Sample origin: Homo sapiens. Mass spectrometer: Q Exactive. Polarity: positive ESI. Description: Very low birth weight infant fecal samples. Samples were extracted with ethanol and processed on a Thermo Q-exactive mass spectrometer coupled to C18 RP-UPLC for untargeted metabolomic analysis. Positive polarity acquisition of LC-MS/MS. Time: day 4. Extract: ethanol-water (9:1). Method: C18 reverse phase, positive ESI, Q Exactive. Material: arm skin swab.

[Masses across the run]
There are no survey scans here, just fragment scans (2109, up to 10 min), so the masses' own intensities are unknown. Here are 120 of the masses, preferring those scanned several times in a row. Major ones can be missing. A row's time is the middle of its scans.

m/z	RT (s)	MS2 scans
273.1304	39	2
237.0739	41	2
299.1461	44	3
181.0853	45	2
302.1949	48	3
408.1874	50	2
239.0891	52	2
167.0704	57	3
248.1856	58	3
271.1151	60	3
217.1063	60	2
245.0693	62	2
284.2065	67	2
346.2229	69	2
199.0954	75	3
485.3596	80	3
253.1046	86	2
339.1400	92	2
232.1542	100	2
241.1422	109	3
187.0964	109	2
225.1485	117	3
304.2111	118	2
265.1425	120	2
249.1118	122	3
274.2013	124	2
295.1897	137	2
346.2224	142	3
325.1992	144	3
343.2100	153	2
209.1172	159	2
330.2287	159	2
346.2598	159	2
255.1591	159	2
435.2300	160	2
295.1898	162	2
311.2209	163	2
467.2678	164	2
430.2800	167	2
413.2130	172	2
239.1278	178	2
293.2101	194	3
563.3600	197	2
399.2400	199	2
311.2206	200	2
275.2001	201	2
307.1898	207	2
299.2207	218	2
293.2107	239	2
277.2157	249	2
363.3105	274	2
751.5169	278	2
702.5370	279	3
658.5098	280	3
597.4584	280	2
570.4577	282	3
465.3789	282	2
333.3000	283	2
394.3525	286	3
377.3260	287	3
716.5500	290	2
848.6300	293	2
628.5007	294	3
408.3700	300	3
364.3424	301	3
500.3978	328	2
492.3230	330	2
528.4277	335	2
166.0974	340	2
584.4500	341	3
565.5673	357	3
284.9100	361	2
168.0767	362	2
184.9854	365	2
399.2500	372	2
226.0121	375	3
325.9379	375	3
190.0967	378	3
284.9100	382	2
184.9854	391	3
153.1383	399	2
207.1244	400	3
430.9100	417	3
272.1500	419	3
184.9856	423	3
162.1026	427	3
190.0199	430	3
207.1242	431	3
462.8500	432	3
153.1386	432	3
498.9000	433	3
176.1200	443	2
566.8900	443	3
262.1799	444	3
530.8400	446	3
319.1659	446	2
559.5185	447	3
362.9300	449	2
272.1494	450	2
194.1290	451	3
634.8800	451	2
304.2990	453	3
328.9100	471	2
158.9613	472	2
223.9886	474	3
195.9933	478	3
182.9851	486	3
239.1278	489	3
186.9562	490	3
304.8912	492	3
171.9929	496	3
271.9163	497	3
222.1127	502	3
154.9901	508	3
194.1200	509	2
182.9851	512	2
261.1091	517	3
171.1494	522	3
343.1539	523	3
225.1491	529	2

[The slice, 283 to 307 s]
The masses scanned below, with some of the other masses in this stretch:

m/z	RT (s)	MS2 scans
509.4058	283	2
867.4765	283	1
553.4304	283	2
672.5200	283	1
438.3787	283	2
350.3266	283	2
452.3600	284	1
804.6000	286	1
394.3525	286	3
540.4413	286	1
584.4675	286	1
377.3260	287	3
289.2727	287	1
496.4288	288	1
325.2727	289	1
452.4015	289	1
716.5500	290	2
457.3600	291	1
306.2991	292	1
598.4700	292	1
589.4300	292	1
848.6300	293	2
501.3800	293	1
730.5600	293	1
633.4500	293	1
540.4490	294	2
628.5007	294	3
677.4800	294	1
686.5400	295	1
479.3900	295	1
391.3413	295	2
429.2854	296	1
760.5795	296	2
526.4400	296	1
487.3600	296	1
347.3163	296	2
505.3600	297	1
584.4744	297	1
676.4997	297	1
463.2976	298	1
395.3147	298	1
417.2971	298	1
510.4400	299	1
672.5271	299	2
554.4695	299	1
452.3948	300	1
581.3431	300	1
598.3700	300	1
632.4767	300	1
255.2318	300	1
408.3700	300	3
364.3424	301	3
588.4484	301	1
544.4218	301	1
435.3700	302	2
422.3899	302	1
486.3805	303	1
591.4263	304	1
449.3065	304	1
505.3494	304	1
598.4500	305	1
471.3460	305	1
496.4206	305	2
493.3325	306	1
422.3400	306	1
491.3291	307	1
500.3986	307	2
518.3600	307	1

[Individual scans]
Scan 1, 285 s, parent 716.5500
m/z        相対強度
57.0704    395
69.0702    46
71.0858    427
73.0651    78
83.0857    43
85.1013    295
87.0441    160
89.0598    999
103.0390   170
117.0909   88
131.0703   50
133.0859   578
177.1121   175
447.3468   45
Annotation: Tentatively CCCCCCCCCCCCCCOCCOCCOCCOCCOCCOCCOCCOCCOCCOCCOCCO or a related isomer (C36H74O12, [M+NH4]+).

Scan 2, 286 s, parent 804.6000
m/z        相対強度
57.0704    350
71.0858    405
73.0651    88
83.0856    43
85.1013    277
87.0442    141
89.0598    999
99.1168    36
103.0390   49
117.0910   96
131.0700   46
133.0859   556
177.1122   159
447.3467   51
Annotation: Tentatively CCCCCCCCCCCCCCOCCOCCOCCOCCOCCOCCOCCOCCOCCOCCOCCOCCOCCO or a related isomer (C40H82O14, [M+NH4]+).

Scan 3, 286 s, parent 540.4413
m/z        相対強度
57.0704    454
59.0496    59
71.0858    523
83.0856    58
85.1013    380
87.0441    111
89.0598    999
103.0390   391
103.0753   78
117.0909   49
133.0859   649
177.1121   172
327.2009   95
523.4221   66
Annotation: Fragments with one fitting formula: 103.0390 C4H7O3+, 89.0598 C4H9O2+, 85.1013 C6H13+, 71.0858 C5H11+, 57.0704 C4H9+. Possible markers: 89.0598 (polyethylene glycol unit). Formula: undetermined. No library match.

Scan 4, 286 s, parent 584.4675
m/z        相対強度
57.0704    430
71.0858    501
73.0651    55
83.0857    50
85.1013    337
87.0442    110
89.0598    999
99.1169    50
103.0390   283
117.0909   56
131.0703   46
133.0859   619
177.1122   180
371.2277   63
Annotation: Tentatively CCCCCCCCCCCCCCOCCOCCOCCOCCOCCOCCOCCOCCO or a related isomer (C30H62O9, [M+NH4]+).

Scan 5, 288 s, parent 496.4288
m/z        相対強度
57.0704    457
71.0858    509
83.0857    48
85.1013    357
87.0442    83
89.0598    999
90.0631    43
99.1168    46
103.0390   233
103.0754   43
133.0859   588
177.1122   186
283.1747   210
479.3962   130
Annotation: Fragments with one fitting formula: 103.0390 C4H7O3+, 89.0598 C4H9O2+, 85.1013 C6H13+, 71.0858 C5H11+, 57.0704 C4H9+. Possible markers: 89.0598 (polyethylene glycol unit). Formula: undetermined. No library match.

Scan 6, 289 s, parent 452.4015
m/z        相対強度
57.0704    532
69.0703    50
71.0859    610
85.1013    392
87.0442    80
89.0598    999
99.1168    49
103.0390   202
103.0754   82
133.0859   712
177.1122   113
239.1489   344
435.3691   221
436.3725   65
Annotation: Fragments with one fitting formula: 103.0390 C4H7O3+, 89.0598 C4H9O2+, 85.1013 C6H13+, 71.0859 C5H11+, 57.0704 C4H9+. Possible markers: 89.0598 (polyethylene glycol unit). Formula: undetermined. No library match.

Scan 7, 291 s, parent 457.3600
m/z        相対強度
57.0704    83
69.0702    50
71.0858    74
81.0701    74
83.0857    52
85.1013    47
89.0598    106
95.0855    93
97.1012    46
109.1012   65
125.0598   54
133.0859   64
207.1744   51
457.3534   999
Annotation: Fragments with one fitting formula: 95.0855 C7H11+, 89.0598 C4H9O2+, 81.0701 C6H9+, 71.0858 C5H11+, 57.0704 C4H9+. Possible markers: 89.0598 (polyethylene glycol unit). Candidate ion formulas, none certain: C25H49N2O5+ 0.10. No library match.

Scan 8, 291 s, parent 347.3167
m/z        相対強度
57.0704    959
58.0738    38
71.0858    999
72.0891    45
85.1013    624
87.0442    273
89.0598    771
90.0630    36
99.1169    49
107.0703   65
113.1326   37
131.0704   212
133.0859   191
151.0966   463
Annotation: Ion formula probably C20H43O4+.
Structure candidates for C20H42O4 [M+H]+, most likely first: 2-[2-(2-tetradecoxyethoxy)ethoxy]ethanol, CCCCCCCCCCCCCCOCCOCCOCCO: 43%; not listed: 57%

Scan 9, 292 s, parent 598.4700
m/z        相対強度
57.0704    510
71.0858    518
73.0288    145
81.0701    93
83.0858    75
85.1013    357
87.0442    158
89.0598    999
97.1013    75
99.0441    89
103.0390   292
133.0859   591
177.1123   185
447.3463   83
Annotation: Fragments with one fitting formula: 103.0390 C4H7O3+, 89.0598 C4H9O2+, 85.1013 C6H13+, 71.0858 C5H11+, 57.0704 C4H9+. Possible markers: 89.0598 (polyethylene glycol unit). Candidate ion formulas, none certain: C34H64NO7+ 0.21. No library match.

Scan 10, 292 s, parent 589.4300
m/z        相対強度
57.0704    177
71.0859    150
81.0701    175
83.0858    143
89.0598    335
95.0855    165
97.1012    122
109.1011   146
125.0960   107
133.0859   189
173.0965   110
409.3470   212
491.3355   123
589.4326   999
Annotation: Fragments with one fitting formula: 95.0855 C7H11+, 89.0598 C4H9O2+, 81.0701 C6H9+, 71.0859 C5H11+, 57.0704 C4H9+. Possible markers: 89.0598 (polyethylene glycol unit). Candidate ion formulas, none certain: C32H61O9+ 0.45. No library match.

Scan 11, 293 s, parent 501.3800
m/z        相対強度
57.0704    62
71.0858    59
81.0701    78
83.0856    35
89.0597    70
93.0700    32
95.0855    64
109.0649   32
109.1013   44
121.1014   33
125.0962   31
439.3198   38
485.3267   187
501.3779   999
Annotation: Ion formula probably C26H54NaO7+. Another ion of the same compound would help confirm this.

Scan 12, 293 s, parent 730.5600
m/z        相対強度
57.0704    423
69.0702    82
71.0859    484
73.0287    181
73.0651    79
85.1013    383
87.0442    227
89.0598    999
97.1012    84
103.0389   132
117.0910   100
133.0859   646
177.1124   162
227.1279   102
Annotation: Fragments with one fitting formula: 89.0598 C4H9O2+, 87.0442 C4H7O2+, 85.1013 C6H13+, 71.0859 C5H11+, 57.0704 C4H9+. Possible markers: 89.0598 (polyethylene glycol unit). Formula: undetermined. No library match.

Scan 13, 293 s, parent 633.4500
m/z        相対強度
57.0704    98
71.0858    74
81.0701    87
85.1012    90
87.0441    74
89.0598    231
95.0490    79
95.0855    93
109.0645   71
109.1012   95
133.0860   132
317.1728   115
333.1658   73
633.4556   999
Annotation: Ion C32H66NaO10+, likely [M+Na]+ of C32H66O10; structure open. Another ion of the same compound would help confirm this.

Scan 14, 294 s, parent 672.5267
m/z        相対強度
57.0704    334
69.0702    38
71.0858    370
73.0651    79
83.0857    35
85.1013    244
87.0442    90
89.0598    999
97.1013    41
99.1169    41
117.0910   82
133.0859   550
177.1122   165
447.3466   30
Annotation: Tentatively CCCCCCCCCCCCCCOCCOCCOCCOCCOCCOCCOCCOCCOCCOCCO or a related isomer (C34H70O11, [M+NH4]+). Class: Organooxygen compounds.

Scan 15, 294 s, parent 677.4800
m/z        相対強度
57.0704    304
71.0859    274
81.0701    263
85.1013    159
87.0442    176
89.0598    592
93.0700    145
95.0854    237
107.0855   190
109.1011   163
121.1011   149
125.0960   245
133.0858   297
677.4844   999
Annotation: Comes out with scan 14, and the two masses fit one molecule, C34H70O11, as [M+NH4]+ there and [M+Na]+ here. Without that clue: Fragments with one fitting formula: 95.0854 C7H11+, 89.0598 C4H9O2+, 81.0701 C6H9+, 71.0859 C5H11+, 57.0704 C4H9+. Possible markers: 89.0598 (polyethylene glycol unit). Candidate ion formulas, none certain: C36H69O11+ 0.16. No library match.

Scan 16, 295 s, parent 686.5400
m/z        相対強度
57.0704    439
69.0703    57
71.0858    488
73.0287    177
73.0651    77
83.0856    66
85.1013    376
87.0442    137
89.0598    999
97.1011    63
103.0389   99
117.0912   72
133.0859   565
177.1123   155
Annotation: Tentatively CCCCCCCCCCCCCCCOCCOCCOCCOCCOCCOCCOCCOCCOCCOCCO or a related isomer (C35H72O11, [M+NH4]+).
Structure candidates for C35H72O11 [M+NH4]+, most likely first: CCCCCCCCCCCCCCCOCCOCCOCCOCCOCCOCCOCCOCCOCCOCCO: 40%; not listed: 60%

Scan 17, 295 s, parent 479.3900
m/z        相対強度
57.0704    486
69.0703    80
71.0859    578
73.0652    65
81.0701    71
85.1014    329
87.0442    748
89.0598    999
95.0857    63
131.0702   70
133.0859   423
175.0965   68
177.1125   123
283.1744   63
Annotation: Tentatively 3,6,9,12,15,18-Hexaoxadotriacontan-1-ol, CCCCCCCCCCCCCCOCCOCCOCCOCCOCCOCCO or a related isomer (C26H54O7, [M+H]+). A better scan would help confirm this.

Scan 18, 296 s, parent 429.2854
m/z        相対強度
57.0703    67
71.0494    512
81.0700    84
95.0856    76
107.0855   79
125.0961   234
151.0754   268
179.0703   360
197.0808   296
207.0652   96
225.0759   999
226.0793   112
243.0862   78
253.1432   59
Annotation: Ion C23H41O7+, likely [M+H]+ of C23H40O7; structure open.

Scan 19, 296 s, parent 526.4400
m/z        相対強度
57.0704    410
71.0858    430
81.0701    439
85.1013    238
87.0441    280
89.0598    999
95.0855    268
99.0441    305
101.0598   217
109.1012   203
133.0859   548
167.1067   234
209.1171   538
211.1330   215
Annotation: Fragments with one fitting formula: 89.0598 C4H9O2+, 87.0441 C4H7O2+, 81.0701 C6H9+, 71.0858 C5H11+, 57.0704 C4H9+. Possible markers: 89.0598 (polyethylene glycol unit). Formula: undetermined. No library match.

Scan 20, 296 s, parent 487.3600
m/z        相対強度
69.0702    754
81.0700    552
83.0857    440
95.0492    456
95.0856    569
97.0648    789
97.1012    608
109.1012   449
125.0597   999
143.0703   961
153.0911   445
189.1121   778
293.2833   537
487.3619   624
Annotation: Ion formula probably C25H52NaO7+. Another ion of the same compound would help confirm this.

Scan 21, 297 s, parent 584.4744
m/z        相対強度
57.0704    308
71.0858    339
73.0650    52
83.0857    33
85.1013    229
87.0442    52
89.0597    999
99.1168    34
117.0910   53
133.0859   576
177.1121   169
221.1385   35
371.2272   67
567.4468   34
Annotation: Tentatively CCCCCCCCCCCCCCOCCOCCOCCOCCOCCOCCOCCOCCO or a related isomer (C30H62O9, [M+NH4]+). Class: Organooxygen compounds.

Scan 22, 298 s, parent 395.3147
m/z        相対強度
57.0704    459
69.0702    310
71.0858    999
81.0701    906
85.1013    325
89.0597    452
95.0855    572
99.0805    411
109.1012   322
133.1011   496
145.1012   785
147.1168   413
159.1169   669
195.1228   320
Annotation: Ion C24H43O4+, likely [M+H]+ of C24H42O4; structure open. A better scan would help confirm this.

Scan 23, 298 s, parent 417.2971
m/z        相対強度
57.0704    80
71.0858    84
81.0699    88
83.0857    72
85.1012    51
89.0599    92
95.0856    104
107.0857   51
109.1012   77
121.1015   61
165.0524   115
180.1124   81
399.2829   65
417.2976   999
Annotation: Elutes with scan 22, and together they fit one molecule, C24H42O4, as [M+H]+ there and [M+Na]+ here. That would make the ion C24H42NaO4+.

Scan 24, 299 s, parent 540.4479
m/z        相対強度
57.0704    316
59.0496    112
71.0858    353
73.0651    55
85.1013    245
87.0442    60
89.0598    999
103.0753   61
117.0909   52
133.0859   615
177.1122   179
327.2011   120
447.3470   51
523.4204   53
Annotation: Ion C28H62NO8+, likely [M+NH4]+ of C28H58O8; structure open. Class: Organooxygen compounds.
Structure candidates for C28H58O8 [M+NH4]+, most likely first: CCCCCCCCCCCCCCOCCOCCOCCOCCOCCOCCOCCO: 48%; not listed: 52%

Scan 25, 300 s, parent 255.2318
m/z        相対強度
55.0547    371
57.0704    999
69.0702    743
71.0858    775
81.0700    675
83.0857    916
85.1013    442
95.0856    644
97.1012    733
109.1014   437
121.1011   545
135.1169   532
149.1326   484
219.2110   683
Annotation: The ion is C16H31O2+.

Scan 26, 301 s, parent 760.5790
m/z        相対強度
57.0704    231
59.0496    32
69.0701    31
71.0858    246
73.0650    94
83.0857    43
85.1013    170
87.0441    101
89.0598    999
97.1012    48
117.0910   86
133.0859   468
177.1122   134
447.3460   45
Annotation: Tentatively CCCCCCCCCCCCCCOCCOCCOCCOCCOCCOCCOCCOCCOCCOCCOCCOCCO or a related isomer (C38H78O13, [M+NH4]+).

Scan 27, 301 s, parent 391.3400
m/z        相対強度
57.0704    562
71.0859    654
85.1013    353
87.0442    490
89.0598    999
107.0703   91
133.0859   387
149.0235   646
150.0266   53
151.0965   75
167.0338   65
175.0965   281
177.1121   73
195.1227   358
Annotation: Ion C22H47O5+, likely [M+H]+ of C22H46O5; structure open.
Structure candidates for C22H46O5 [M+H]+, most likely first: 2-[2-[2-(2-tetradecoxyethoxy)ethoxy]ethoxy]ethanol, CCCCCCCCCCCCCCOCCOCCOCCOCCO: 46%; not listed: 54%

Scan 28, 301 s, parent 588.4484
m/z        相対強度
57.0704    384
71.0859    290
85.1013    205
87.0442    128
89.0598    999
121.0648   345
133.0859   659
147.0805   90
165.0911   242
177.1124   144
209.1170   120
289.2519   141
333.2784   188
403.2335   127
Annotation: Tentatively CCCCCCCCCCCCc1ccc(OCCOCCOCCOCCOCCOCCOCCO)cc1 or a related isomer (C32H58O8, [M+NH4]+).
Structure candidates for C32H58O8 [M+NH4]+, most likely first: CCCCCCCCCCCCc1ccc(OCCOCCOCCOCCOCCOCCOCCO)cc1: 9%; CCCCCCCCCCC(C)c1ccc(OCCOCCOCCOCCOCCOCCOCCO)cc1 (in silico): 3%; not listed: 88%

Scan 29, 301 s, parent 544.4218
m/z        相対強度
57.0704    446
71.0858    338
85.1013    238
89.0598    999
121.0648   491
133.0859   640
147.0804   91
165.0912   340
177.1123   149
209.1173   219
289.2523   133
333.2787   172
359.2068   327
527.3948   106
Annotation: Ion C30H58NO7+, likely [M+NH4]+ of C30H54O7; structure open.

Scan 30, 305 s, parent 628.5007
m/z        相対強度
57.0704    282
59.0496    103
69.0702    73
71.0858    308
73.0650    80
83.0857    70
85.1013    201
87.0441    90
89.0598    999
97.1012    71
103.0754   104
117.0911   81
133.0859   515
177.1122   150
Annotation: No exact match. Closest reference: Polidocanol, CCCCCCCCCCCCOCCOCCOCCOCCOCCOCCOCCOCCOCCO ([M+NH4]+ 600.4681), shifted by +28.0313 (+C2H4). Likely C32H66O10, observed as [M+NH4]+. The scaffold is a hypothesis.

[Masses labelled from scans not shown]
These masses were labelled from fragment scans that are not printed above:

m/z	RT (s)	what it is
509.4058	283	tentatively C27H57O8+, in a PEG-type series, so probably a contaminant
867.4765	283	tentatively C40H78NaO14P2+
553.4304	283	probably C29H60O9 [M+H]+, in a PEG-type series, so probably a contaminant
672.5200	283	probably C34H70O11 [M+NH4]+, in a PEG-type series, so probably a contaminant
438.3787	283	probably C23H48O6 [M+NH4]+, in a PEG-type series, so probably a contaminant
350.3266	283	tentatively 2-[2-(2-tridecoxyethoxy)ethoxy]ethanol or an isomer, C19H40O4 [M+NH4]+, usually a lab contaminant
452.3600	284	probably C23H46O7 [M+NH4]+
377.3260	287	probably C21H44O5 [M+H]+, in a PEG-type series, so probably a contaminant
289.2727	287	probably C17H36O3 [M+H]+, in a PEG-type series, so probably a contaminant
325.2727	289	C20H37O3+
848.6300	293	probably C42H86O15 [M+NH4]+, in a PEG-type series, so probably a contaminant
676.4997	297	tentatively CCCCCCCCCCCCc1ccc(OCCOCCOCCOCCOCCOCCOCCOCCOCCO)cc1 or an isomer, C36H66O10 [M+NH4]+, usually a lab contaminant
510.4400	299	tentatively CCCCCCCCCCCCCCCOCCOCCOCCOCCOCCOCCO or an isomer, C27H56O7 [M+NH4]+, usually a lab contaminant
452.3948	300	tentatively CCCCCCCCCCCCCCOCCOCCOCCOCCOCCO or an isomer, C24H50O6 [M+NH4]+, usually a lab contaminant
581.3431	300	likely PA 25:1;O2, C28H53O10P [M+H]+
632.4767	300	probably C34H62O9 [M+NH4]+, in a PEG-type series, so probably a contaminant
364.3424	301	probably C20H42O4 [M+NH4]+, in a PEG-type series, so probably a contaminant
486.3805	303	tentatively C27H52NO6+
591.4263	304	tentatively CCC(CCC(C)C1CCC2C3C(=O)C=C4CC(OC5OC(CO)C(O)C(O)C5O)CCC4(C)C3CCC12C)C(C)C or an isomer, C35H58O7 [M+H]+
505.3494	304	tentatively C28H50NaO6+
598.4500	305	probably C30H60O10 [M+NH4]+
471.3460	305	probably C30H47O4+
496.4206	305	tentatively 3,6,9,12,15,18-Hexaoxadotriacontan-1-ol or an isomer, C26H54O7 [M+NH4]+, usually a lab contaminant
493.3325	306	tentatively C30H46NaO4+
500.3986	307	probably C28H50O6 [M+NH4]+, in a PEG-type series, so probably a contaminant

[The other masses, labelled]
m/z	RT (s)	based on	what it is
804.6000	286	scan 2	tentatively CCCCCCCCCCCCCCOCCOCCOCCOCCOCCOCCOCCOCCOCCOCCOCCOCCOCCO or an isomer, C40H82O14 [M+NH4]+, usually a lab contaminant
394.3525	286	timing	probably [M+NH4]+ of the molecule that gives 377.3260 (C21H44O5), in a PEG-type series, so probably a contaminant
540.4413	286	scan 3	not assigned
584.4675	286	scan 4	tentatively CCCCCCCCCCCCCCOCCOCCOCCOCCOCCOCCOCCOCCO or an isomer, C30H62O9 [M+NH4]+, usually a lab contaminant
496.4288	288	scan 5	not assigned
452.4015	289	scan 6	not assigned
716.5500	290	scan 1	tentatively CCCCCCCCCCCCCCOCCOCCOCCOCCOCCOCCOCCOCCOCCOCCOCCO or an isomer, C36H74O12 [M+NH4]+, usually a lab contaminant
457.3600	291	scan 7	not assigned
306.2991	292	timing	probably [M+NH4]+ of the molecule that gives 289.2727 (C17H36O3), in a PEG-type series, so probably a contaminant
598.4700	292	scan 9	not assigned
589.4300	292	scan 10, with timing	probably [M+Na]+ of the molecule that gives 584.4744 (tentatively CCCCCCCCCCCCCCOCCOCCOCCOCCOCCOCCOCCOCCO or an isomer), usually a lab contaminant
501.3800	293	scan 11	tentatively C26H54NaO7+
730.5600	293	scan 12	not assigned
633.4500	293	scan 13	probably C32H66O10 [M+Na]+
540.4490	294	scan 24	probably C28H58O8 [M+NH4]+, in a PEG-type series, so probably a contaminant
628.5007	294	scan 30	probably C32H66O10 [M+NH4]+, in a PEG-type series, so probably a contaminant
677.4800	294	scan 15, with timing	probably [M+Na]+ of the molecule that gives 672.5271 (C34H70O11), usually a lab contaminant
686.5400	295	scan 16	tentatively CCCCCCCCCCCCCCCOCCOCCOCCOCCOCCOCCOCCOCCOCCOCCO or an isomer, C35H72O11 [M+NH4]+, usually a lab contaminant
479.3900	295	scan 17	tentatively 3,6,9,12,15,18-Hexaoxadotriacontan-1-ol or an isomer, C26H54O7 [M+H]+, usually a lab contaminant
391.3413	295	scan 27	probably C22H46O5 [M+H]+
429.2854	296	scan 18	probably C23H40O7 [M+H]+
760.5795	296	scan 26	tentatively CCCCCCCCCCCCCCOCCOCCOCCOCCOCCOCCOCCOCCOCCOCCOCCOCCO or an isomer, C38H78O13 [M+NH4]+, usually a lab contaminant
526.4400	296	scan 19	not assigned
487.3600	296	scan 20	tentatively C25H52NaO7+
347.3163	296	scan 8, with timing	probably [M+H]+ of the molecule that gives 364.3424 (C20H42O4), in a PEG-type series, so probably a contaminant
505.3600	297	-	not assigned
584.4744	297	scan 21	tentatively CCCCCCCCCCCCCCOCCOCCOCCOCCOCCOCCOCCOCCO or an isomer, C30H62O9 [M+NH4]+, usually a lab contaminant
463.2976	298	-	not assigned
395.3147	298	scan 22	probably C24H42O4 [M+H]+
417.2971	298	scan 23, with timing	probably [M+Na]+ of the molecule that gives 395.3147 (C24H42O4)
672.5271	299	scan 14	tentatively CCCCCCCCCCCCCCOCCOCCOCCOCCOCCOCCOCCOCCOCCOCCO or an isomer, C34H70O11 [M+NH4]+, usually a lab contaminant
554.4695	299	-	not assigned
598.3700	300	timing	probably [M+NH4]+ of the molecule that gives 581.3431 (likely PA 25:1;O2)
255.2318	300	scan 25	C16H31O2+
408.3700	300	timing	probably [M+NH4]+ of the molecule that gives 391.3413 (C22H46O5)
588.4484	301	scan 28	tentatively CCCCCCCCCCCCc1ccc(OCCOCCOCCOCCOCCOCCOCCO)cc1 or an isomer, C32H58O8 [M+NH4]+, usually a lab contaminant
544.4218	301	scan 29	probably C30H54O7 [M+NH4]+, in a PEG-type series, so probably a contaminant
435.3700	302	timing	probably [M+H]+ of the molecule that gives 452.3948 (tentatively CCCCCCCCCCCCCCOCCOCCOCCOCCOCCO or an isomer), usually a lab contaminant
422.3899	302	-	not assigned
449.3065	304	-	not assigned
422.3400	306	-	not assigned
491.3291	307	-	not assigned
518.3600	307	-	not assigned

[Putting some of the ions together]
- At 287 s, 2 masses probably come from one molecule, C21H44O5, in a PEG-type series, so probably a contaminant: 377.3260 [M+H]+ and 394.3525 [M+NH4]+.
- At 287 s, 2 masses probably come from one molecule, C17H36O3, in a PEG-type series, so probably a contaminant: 289.2727 [M+H]+ and 306.2991 [M+NH4]+.
- At 295 s, 2 masses probably come from one molecule, C22H46O5: 391.3413 [M+H]+ and 408.3700 [M+NH4]+.
- At 297 s, 2 masses probably come from one molecule, tentatively CCCCCCCCCCCCCCOCCOCCOCCOCCOCCOCCOCCOCCO or an isomer (C30H62O9), usually a lab contaminant: 584.4744 [M+NH4]+ and 589.4300 [M+Na]+.
- At 298 s, 2 masses probably come from one molecule, C24H42O4: 395.3147 [M+H]+ and 417.2971 [M+Na]+.
- At 299 s, 2 masses probably come from one molecule, tentatively CCCCCCCCCCCCCCOCCOCCOCCOCCOCCOCCOCCOCCOCCOCCO or an isomer (C34H70O11), usually a lab contaminant: 672.5271 [M+NH4]+ and 677.4800 [M+Na]+.
- At 300 s, 2 masses probably come from one molecule, tentatively CCCCCCCCCCCCCCOCCOCCOCCOCCOCCO or an isomer (C24H50O6), usually a lab contaminant: 452.3948 [M+NH4]+ and 435.3700 [M+H]+.
- At 300 s, 2 masses probably come from one molecule, likely PA 25:1;O2 (C28H53O10P): 581.3431 [M+H]+ and 598.3700 [M+NH4]+.
- At 301 s, 2 masses probably come from one molecule, C20H42O4, in a PEG-type series, so probably a contaminant: 364.3424 [M+NH4]+ and 347.3163 [M+H]+.